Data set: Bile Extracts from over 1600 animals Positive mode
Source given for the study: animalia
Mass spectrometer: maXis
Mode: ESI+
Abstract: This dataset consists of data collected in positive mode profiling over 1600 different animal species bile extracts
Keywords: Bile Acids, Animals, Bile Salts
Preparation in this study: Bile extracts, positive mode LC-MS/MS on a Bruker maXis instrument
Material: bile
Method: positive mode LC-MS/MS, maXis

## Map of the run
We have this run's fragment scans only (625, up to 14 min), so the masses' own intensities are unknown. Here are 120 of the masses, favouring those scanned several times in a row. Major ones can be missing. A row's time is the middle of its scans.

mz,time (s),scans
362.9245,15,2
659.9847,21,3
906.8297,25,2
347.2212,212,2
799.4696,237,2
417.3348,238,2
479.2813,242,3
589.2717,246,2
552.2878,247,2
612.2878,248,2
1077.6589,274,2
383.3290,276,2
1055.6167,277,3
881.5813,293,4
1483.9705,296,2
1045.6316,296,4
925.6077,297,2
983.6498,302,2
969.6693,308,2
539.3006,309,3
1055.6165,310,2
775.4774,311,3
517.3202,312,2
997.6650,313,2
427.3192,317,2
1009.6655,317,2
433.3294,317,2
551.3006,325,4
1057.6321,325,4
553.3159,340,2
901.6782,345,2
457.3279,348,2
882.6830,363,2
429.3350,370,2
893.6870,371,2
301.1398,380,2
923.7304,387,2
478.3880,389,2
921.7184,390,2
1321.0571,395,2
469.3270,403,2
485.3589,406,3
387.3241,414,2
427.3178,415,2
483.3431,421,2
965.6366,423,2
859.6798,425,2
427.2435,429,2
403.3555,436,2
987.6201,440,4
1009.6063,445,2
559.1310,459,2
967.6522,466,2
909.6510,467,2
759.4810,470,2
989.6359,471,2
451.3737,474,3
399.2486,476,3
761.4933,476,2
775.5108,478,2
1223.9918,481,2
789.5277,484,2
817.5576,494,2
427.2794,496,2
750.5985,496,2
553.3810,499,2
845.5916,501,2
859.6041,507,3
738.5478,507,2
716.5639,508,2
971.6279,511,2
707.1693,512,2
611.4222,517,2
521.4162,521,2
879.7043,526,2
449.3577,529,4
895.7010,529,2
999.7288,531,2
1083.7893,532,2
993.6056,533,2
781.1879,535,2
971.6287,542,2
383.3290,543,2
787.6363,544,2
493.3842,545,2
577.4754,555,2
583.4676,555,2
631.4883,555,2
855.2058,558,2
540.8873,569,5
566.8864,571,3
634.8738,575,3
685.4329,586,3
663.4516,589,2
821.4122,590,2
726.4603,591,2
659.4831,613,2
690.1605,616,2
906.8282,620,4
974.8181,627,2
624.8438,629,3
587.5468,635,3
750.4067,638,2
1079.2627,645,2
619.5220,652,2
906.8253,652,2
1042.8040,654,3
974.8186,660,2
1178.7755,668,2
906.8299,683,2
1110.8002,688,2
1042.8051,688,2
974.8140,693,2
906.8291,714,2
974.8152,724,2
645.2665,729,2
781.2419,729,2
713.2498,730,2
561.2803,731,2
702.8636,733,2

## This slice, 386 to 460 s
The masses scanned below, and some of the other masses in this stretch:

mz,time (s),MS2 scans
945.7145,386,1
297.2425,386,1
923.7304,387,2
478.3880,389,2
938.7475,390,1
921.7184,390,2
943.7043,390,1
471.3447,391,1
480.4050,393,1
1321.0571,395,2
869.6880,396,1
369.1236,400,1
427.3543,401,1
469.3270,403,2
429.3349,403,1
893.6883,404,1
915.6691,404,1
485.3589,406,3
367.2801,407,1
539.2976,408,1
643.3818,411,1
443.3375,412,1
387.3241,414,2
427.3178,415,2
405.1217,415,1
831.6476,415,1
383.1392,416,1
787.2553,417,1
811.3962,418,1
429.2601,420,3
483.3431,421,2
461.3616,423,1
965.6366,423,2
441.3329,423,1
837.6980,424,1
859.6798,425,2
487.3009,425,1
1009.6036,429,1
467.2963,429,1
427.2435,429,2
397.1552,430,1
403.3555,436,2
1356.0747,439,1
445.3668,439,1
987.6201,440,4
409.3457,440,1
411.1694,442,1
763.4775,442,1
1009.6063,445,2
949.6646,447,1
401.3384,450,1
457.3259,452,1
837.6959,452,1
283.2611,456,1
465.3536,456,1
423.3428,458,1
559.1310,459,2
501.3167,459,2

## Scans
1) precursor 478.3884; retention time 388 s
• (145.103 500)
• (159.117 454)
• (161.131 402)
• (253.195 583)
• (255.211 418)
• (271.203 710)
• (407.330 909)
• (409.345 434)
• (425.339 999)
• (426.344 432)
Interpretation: Tentative composition C29H52NO4+. Another ion of the same compound would help confirm this. (p = 0.80).
Peaks:
159.117 = C12H15+
161.131 = C12H17+
253.195 = C19H25+
255.211 = C19H27+
407.330 = C29H43O+
425.339 = C29H45O2+ loss of 2 H2O + NH3

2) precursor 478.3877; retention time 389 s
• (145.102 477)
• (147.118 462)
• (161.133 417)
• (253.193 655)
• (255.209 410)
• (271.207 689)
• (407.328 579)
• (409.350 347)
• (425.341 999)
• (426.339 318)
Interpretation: Composition C29H52NO4+; not identified further. (p = 0.96). Likely class: Steroids and steroid derivatives.
Peaks:
145.102 = C11H13+
147.118 = C11H15+
161.133 = C12H17+
253.193 = C19H25+
255.209 = C19H27+
407.328 = C29H43O+
425.341 = C29H45O2+ loss of 2 H2O + NH3
426.339 = C28H44NO2+

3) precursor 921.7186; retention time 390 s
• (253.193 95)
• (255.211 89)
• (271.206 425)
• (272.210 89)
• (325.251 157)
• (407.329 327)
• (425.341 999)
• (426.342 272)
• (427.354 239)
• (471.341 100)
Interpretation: Tentative composition C58H97O8+. Another ion of the same compound would help confirm this. (p = 0.73).
Peaks:
253.193 = C19H25+
255.211 = C19H27+
271.206 = C19H27O+
325.251 = C23H33O+
407.329 = C29H43O+
425.341 = C29H45O2+
427.354 = C29H47O2+

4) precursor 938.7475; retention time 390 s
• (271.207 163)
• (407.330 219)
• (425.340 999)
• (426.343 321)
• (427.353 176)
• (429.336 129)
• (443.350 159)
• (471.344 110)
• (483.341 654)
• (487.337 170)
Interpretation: Tentative composition C58H100NO8+. Another ion of the same compound would help confirm this. (p = 0.72).
Peaks:
271.207 = C19H27O+
407.330 = C29H43O+
425.340 = C29H45O2+
427.353 = C29H47O2+
429.336 = C28H45O3+
443.350 = C29H47O3+
471.344 = C30H47O4+

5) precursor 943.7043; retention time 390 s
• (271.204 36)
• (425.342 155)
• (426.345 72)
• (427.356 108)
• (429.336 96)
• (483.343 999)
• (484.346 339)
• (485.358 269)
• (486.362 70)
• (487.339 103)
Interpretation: Tentative composition C58H96NaO8+. Another ion of the same compound would help confirm this. (p = 0.66)

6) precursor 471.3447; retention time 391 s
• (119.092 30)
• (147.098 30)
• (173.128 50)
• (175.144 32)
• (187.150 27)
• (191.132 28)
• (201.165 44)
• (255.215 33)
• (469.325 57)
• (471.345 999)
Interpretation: Composition C30H47O4+; not identified further. A better scan would help confirm this.

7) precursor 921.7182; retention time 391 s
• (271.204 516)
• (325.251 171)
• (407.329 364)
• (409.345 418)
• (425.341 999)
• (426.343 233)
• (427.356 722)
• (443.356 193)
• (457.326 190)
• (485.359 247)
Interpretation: Tentative composition C58H97O8+. Another ion of the same compound would help confirm this. (p = 0.73).
Peaks:
271.204 = C19H27O+
325.251 = C23H33O+
407.329 = C29H43O+
409.345 = C29H45O+
425.341 = C29H45O2+
427.356 = C29H47O2+
485.359 = C31H49O4+

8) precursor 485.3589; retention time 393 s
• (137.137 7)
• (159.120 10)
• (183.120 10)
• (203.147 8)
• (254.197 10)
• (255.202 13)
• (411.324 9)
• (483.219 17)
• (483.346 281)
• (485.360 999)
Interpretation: Tentative composition C29H50NaO4+.

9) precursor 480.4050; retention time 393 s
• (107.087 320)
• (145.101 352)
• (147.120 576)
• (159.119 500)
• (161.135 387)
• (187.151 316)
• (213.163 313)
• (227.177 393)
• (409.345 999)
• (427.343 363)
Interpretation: Tentative composition C29H54NO4+.

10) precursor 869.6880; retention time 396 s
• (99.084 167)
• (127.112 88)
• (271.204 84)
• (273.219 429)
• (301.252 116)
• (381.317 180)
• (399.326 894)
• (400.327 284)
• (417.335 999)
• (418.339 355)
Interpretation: Tentative composition C54H93O8+. (p = 0.85). Likely class: Steroids and steroid derivatives. Another ion of the same compound would help confirm this.
Peaks:
127.112 = C8H15O+
271.204 = C19H27O+
273.219 = C19H29O+
301.252 = C21H33O+
381.317 = C27H41O+
399.326 = C27H43O2+
417.335 = C27H45O3+

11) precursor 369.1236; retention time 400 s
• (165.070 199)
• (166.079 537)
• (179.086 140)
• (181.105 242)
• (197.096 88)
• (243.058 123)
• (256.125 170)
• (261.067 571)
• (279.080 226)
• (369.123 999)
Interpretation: Ion C21H22O4P+, likely [M+H]+ of C21H21O4P; structure open. (p = 0.97). Likely class: Organic phosphoric acids and derivatives.
Candidates for C21H21O4P [M+H]+, with the chance of each:
Tri-o-tolyl phosphate, Cc1ccccc1OP(=O)(Oc1ccccc1C)Oc1ccccc1C 21%
Tris(4-methylphenyl) phosphate, Cc1ccc(OP(=O)(Oc2ccc(C)cc2)Oc2ccc(C)cc2)cc1 15%
Tri-m-Tolyl Phosphate, Cc1cccc(OP(=O)(Oc2cccc(C)c2)Oc2cccc(C)c2)c1 11%
Cc1ccc(OP(=O)(Oc2cccc(C)c2)Oc2cccc(C)c2)cc1 3%
other 50%
Peaks:
165.070 = C13H9+
179.086 = C14H11+
197.096 = C14H13O+
369.123 = C21H22O4P+ precursor

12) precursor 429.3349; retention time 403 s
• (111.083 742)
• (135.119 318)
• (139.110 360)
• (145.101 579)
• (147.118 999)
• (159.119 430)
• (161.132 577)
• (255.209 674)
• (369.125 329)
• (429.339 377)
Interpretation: Tentative composition C28H45O3+. Much of the strong signal is not assigned to this ion.

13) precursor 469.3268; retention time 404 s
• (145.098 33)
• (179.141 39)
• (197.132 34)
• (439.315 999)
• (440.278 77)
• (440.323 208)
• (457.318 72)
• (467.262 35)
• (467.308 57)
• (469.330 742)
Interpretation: Neutral losses: CH2O to 439.315. Candidate ion formulas, none certain: C25H45N2O6+, score 0.12. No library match.

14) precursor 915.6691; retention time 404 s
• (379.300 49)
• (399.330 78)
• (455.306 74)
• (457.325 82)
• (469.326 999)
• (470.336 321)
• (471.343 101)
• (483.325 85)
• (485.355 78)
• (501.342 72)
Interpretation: Tentative composition C58H89O8+. What was isolated is the M+2 isotope of that ion. (p = 0.57)

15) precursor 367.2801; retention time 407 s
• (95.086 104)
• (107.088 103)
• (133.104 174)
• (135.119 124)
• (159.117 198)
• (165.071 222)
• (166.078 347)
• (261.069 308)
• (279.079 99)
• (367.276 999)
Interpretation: Small ions: 159.117 C12H15+, 95.086 C7H11+. Formula: undetermined. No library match.

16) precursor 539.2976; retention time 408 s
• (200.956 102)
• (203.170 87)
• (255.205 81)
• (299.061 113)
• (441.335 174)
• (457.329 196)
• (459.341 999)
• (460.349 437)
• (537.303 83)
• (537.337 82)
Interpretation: Tentative composition C27H48NaO7S+. (p = 0.57). Likely class: Steroids and steroid derivatives.
Peaks:
441.335 = C27H46NaO3+ loss of H2O4S
457.329 = C27H46NaO4+ loss of H2O3S
459.341 = C27H48NaO4+ loss of SO3

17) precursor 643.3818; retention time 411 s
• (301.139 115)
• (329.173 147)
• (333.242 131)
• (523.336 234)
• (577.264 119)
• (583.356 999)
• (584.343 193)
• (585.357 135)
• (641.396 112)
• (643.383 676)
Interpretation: Tentatively CC(=O)OCC(CCCC(C)C1CCC2C3C(OC(C)=O)CC4CC(OC(C)=O)CCC4(C)C3CC(O)C12C)COC(C)=O or a related isomer (C35H56O9, [M+Na]+). (p = 0.55).
Candidates for C35H56O9 [M+Na]+, with the chance of each:
CC(=O)OCC(CCCC(C)C1CCC2C3C(OC(C)=O)CC4CC(OC(C)=O)CCC4(C)C3CC(O)C12C)COC(C)=O 34%
other 66%
Peaks:
301.139 = C16H22NaO4+
583.356 = C33H52NaO7+ loss of C2H4O2
643.383 = C35H56NaO9+ precursor

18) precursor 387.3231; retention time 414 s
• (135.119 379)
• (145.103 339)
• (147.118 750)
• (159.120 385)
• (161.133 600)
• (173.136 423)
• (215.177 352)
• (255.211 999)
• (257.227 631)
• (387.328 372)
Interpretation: Tentative composition C26H43O2+. Another ion of the same compound would help confirm this. Much of the strong signal is not assigned to this ion.

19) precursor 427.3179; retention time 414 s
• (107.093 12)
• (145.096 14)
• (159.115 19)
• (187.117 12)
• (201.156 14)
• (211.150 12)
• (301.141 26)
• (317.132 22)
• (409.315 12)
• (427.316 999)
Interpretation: Small ions: 145.096 C6H13N2O2+. Formula: undetermined. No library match.

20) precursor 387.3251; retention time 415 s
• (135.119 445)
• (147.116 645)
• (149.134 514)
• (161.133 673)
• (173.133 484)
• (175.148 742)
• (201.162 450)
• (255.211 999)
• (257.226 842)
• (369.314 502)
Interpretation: Tentative composition C26H43O2+. Another ion of the same compound would help confirm this. (p = 0.65).
Peaks:
147.116 = C11H15+
161.133 = C12H17+
173.133 = C13H17+
175.148 = C13H19+
201.162 = C15H21+
255.211 = C19H27+
257.226 = C19H29+
369.314 = C26H41O+ loss of H2O

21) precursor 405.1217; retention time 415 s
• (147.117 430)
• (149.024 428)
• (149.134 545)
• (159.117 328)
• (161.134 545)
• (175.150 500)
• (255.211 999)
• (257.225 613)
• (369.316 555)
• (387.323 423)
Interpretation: Tentative composition C22H23NaO4P+. Another ion of the same compound would help confirm this. Much of the strong signal is not assigned to this ion.

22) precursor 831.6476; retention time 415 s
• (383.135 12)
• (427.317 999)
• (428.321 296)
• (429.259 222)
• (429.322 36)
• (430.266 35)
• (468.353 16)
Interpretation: Tentative composition C52H88NaO6+. (p = 0.72)

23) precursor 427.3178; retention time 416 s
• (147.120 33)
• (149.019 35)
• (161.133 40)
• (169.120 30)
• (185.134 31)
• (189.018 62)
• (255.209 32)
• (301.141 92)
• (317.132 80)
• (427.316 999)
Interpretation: Small ions: 161.133 C12H17+. Formula: undetermined. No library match.

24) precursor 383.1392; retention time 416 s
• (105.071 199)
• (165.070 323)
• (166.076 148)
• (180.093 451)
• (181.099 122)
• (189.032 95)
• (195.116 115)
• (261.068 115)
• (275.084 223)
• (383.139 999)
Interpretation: Level 3: related to the [M+H]+ ion of Tri-o-tolyl phosphate, Cc1ccccc1OP(=O)(Oc1ccccc1C)Oc1ccccc1C, with +CH2 (+14.0157 Da). That gives C22H23O4P ([M+H]+). The formula is firmer than the structure.
Peaks:
165.070 = C13H9+
383.139 = C22H24O4P+ precursor

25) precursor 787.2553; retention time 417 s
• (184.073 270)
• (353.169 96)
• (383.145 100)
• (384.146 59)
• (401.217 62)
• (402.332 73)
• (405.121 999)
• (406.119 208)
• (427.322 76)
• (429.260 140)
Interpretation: Comes out with scan 24, and together they fit one molecule, C22H23O4P, as [M+H]+ there and [2M+Na]+ here. That would make the ion C44H46NaO8P2+.

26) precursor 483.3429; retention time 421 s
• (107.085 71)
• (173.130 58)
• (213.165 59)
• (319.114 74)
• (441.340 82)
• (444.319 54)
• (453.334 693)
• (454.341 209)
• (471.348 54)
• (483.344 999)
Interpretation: Tentative composition C26H47N2O6+. Another ion of the same compound would help confirm this. (p = 0.60).
Peaks:
107.085 = C8H11+
213.165 = C16H21+
453.334 = C25H45N2O5+ loss of CH2O
483.344 = C26H47N2O6+ precursor

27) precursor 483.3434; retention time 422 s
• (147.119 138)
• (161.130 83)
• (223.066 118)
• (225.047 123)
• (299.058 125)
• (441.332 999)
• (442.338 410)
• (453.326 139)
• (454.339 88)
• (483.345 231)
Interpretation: Neutral losses: C2H2O to 441.332. Formula: undetermined. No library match.

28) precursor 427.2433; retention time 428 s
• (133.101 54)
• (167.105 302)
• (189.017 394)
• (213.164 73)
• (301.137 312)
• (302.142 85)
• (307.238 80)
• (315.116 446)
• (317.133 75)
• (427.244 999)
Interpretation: Ion C24H36NaO5+, likely [M+Na]+ of C24H36O5; structure open. (p = 0.90). Likely class: Benzene and substituted derivatives.
Candidates for C24H36O5 [M+Na]+, with the chance of each:
CCCCC(CC)COC(=O)c1ccccc1C(=O)OCC(CC)CCC(C)=O (in silico) 8%
2-O-octanoyl 1-O-octyl benzene-1,2-dicarboxylate, CCCCCCCCOC(=O)c1ccccc1C(=O)OC(=O)CCCCCCC 5%
other 87%
Peaks:
133.101 = C10H13+
213.164 = C16H21+
317.133 = C16H22NaO5+
427.244 = C24H36NaO5+ precursor

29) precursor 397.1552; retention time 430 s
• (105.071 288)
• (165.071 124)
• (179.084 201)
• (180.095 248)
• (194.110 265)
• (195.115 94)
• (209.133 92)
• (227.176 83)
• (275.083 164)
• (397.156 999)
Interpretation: Ion C23H26O4P+, likely [M+H]+ of C23H25O4P; structure open. (p = 0.89).
Peaks:
105.071 = C8H9+
209.133 = C16H17+
397.156 = C23H26O4P+ precursor

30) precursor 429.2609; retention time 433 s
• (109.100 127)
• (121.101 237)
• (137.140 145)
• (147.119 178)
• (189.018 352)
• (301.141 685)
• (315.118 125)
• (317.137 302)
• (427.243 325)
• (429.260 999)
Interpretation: Tentative composition C24H38NaO5+. A better scan would help confirm this. (p = 0.87).
Peaks:
121.101 = C9H13+
301.141 = C16H22NaO4+
315.118 = C16H20NaO5+
317.137 = C16H22NaO5+
429.260 = C24H38NaO5+ precursor

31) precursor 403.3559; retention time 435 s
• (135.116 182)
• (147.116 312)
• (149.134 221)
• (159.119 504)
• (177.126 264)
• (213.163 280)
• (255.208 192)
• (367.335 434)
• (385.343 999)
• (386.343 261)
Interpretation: Ion C27H47O2+, likely [M+H]+ of C27H46O2; structure open. (p = 0.85). Likely class: Steroids and steroid derivatives.
Candidates for C27H46O2 [M+H]+, with the chance of each:
CC(C)CCCC(C)C1CCC2C3CC4OC45CC(O)CCC5(C)C3CCC12C 14%
4beta-hydroxy-cholesterol (LMST01010014), CC(C)CCCC(C)C1CCC2C3CC=C4C(O)C(O)CCC4(C)C3CCC12C 11%
CC(C)CCCC(C)C1CCC2C3CC(O)C4(C)CC(O)CCC4=C3CCC12C 8%
5Alpha-Cholestan-3Beta-Ol-6-One, CC(C)CCCC(C)C1CCC2C3CC(=O)C4CC(O)CCC4(C)C3CCC12C 6%
CC(C)CCCC(C)C1CCC2C3CC=C4CC(O)CCC4(C)C3C(O)CC12C 5%
other 56%
Peaks:
135.116 = C10H15+
147.116 = C11H15+
177.126 = C12H17O+
213.163 = C16H21+
367.335 = C27H43+ loss of 2 H2O
385.343 = C27H45O+ loss of H2O

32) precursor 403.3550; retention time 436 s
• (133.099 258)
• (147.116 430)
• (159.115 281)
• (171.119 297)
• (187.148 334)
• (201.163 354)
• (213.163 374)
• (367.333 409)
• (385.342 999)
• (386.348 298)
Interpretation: Ion C27H47O2+, likely [M+H]+ of C27H46O2; structure open.

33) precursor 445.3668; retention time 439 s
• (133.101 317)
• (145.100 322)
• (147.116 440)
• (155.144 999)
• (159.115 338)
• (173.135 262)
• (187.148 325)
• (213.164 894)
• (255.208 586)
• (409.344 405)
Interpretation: Tentative composition C29H49O3+. (p = 0.75). Likely class: Steroids and steroid derivatives.
Peaks:
133.101 = C10H13+
145.100 = C11H13+
147.116 = C11H15+
155.144 = C10H19O+
187.148 = C14H19+
213.164 = C16H21+
255.208 = C19H27+
409.344 = C29H45O+ loss of 2 H2O

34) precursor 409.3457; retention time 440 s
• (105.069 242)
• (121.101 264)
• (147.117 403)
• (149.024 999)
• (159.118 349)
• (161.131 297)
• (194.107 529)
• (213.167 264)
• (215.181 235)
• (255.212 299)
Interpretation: Composition C29H45O+; not identified further. A better scan would help confirm this. (p = 0.92).
Peaks:
105.069 = C8H9+
121.101 = C9H13+
147.117 = C11H15+
159.118 = C12H15+
161.131 = C12H17+
215.181 = C16H23+
255.212 = C19H27+

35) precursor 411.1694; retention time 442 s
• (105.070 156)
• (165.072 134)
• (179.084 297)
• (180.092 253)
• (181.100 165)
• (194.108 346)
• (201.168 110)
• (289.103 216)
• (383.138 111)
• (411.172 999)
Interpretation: Tentative composition C24H28O4P+. (p = 0.55).
Candidates for C24H27O4P [M+H]+, with the chance of each:
Trixylyl phosphate, Cc1cc(C)cc(OP(=O)(Oc2ccc(C)cc2C)Oc2cccc(C)c2C)c1 22%
tris(3,5-dimethylphenyl) phosphate, Cc1cc(C)cc(OP(=O)(Oc2cc(C)cc(C)c2)Oc2cc(C)cc(C)c2)c1 4%
tris(2,3-dimethylphenyl) phosphate, Cc1cccc(OP(=O)(Oc2cccc(C)c2C)Oc2cccc(C)c2C)c1C 4%
tris(2,4-dimethylphenyl) phosphate, Cc1ccc(OP(=O)(Oc2ccc(C)cc2C)Oc2ccc(C)cc2C)c(C)c1 4%
other 66%
Peaks:
105.070 = C8H9+
289.103 = C23H13+
383.138 = C22H24O4P+ loss of C2H4
411.172 = C24H28O4P+ precursor

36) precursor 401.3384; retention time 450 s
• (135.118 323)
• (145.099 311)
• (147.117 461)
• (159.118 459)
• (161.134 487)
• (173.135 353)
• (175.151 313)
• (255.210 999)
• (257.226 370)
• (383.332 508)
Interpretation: Composition C27H45O2+; not identified further. (p = 0.96). Likely class: Steroids and steroid derivatives.
Peaks:
147.117 = C11H15+
161.134 = C12H17+
255.210 = C19H27+
257.226 = C19H29+
383.332 = C27H43O+ loss of H2O

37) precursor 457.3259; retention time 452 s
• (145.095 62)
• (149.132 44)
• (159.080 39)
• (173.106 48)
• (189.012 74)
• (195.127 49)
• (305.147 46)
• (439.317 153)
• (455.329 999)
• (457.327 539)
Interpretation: Tentative composition C27H46NaO4+. Another ion of the same compound would help confirm this. Much of the strong signal is not assigned to this ion.

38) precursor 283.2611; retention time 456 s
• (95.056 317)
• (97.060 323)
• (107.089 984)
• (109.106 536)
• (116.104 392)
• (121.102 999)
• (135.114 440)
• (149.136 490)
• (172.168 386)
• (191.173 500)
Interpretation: Composition C18H35O2+; not identified further. A better scan would help confirm this. Much of the strong signal is not assigned to this ion.

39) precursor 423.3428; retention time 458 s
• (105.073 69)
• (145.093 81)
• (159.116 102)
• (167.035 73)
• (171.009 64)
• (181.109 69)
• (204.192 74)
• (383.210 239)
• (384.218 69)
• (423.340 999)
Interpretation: Formula: undetermined. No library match.

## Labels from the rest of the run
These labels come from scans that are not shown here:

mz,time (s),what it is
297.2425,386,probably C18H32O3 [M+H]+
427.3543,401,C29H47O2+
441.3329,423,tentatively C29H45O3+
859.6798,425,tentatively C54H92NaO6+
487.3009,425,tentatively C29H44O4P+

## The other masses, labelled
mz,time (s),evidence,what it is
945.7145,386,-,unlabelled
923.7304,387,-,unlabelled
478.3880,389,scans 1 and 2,tentatively C29H52NO4+
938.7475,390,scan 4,tentatively C58H100NO8+
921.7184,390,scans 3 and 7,tentatively C58H97O8+
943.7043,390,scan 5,tentatively C58H96NaO8+
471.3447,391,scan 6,probably C30H47O4+
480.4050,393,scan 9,tentatively C29H54NO4+
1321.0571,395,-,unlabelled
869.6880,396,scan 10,tentatively C54H93O8+
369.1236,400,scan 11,probably C21H21O4P [M+H]+
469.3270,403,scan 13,unlabelled
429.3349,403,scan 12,tentatively C28H45O3+ (the spectrum may be mixed)
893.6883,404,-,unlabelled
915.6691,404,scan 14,perhaps an isotope peak of C58H89O8+
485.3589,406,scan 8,tentatively C29H50NaO4+
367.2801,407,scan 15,unlabelled
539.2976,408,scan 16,tentatively C27H48NaO7S+
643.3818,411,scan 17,"tentatively CC(=O)OCC(CCCC(C)C1CCC2C3C(OC(C)=O)CC4CC(OC(C)=O)CCC4(C)C3CC(O)C12C)COC(C)=O or an isomer, C35H56O9 [M+Na]+"
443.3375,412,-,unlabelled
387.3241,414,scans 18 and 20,tentatively C26H43O2+ (the spectrum may be mixed)
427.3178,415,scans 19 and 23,unlabelled
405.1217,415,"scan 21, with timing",probably [M+Na]+ of the molecule that gives 383.1392 (C22H23O4P)
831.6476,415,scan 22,tentatively C52H88NaO6+
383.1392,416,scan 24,probably C22H23O4P [M+H]+
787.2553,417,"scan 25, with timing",probably [2M+Na]+ of the molecule that gives 383.1392 (C22H23O4P)
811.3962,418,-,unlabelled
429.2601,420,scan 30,tentatively C24H38NaO5+
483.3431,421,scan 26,tentatively C26H47N2O6+
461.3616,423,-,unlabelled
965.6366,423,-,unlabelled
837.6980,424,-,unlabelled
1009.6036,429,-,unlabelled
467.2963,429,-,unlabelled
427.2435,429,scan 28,probably C24H36O5 [M+Na]+
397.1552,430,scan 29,probably C23H25O4P [M+H]+
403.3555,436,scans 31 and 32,probably C27H46O2 [M+H]+
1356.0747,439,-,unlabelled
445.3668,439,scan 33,tentatively C29H49O3+
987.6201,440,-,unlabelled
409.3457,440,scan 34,probably C29H45O+
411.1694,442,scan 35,tentatively C24H28O4P+
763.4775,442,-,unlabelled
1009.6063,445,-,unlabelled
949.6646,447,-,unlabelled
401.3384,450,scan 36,C27H45O2+
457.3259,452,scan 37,tentatively C27H46NaO4+ (the spectrum may be mixed)
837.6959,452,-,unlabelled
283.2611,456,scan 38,probably C18H35O2+ (the spectrum may be mixed)
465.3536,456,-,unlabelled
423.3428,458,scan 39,unlabelled
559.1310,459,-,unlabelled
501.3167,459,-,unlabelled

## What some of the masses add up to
- At 416 s, 3 masses probably come from one molecule, C22H23O4P: 383.1392 [M+H]+, 405.1217 [M+Na]+ and 787.2553 [2M+Na]+.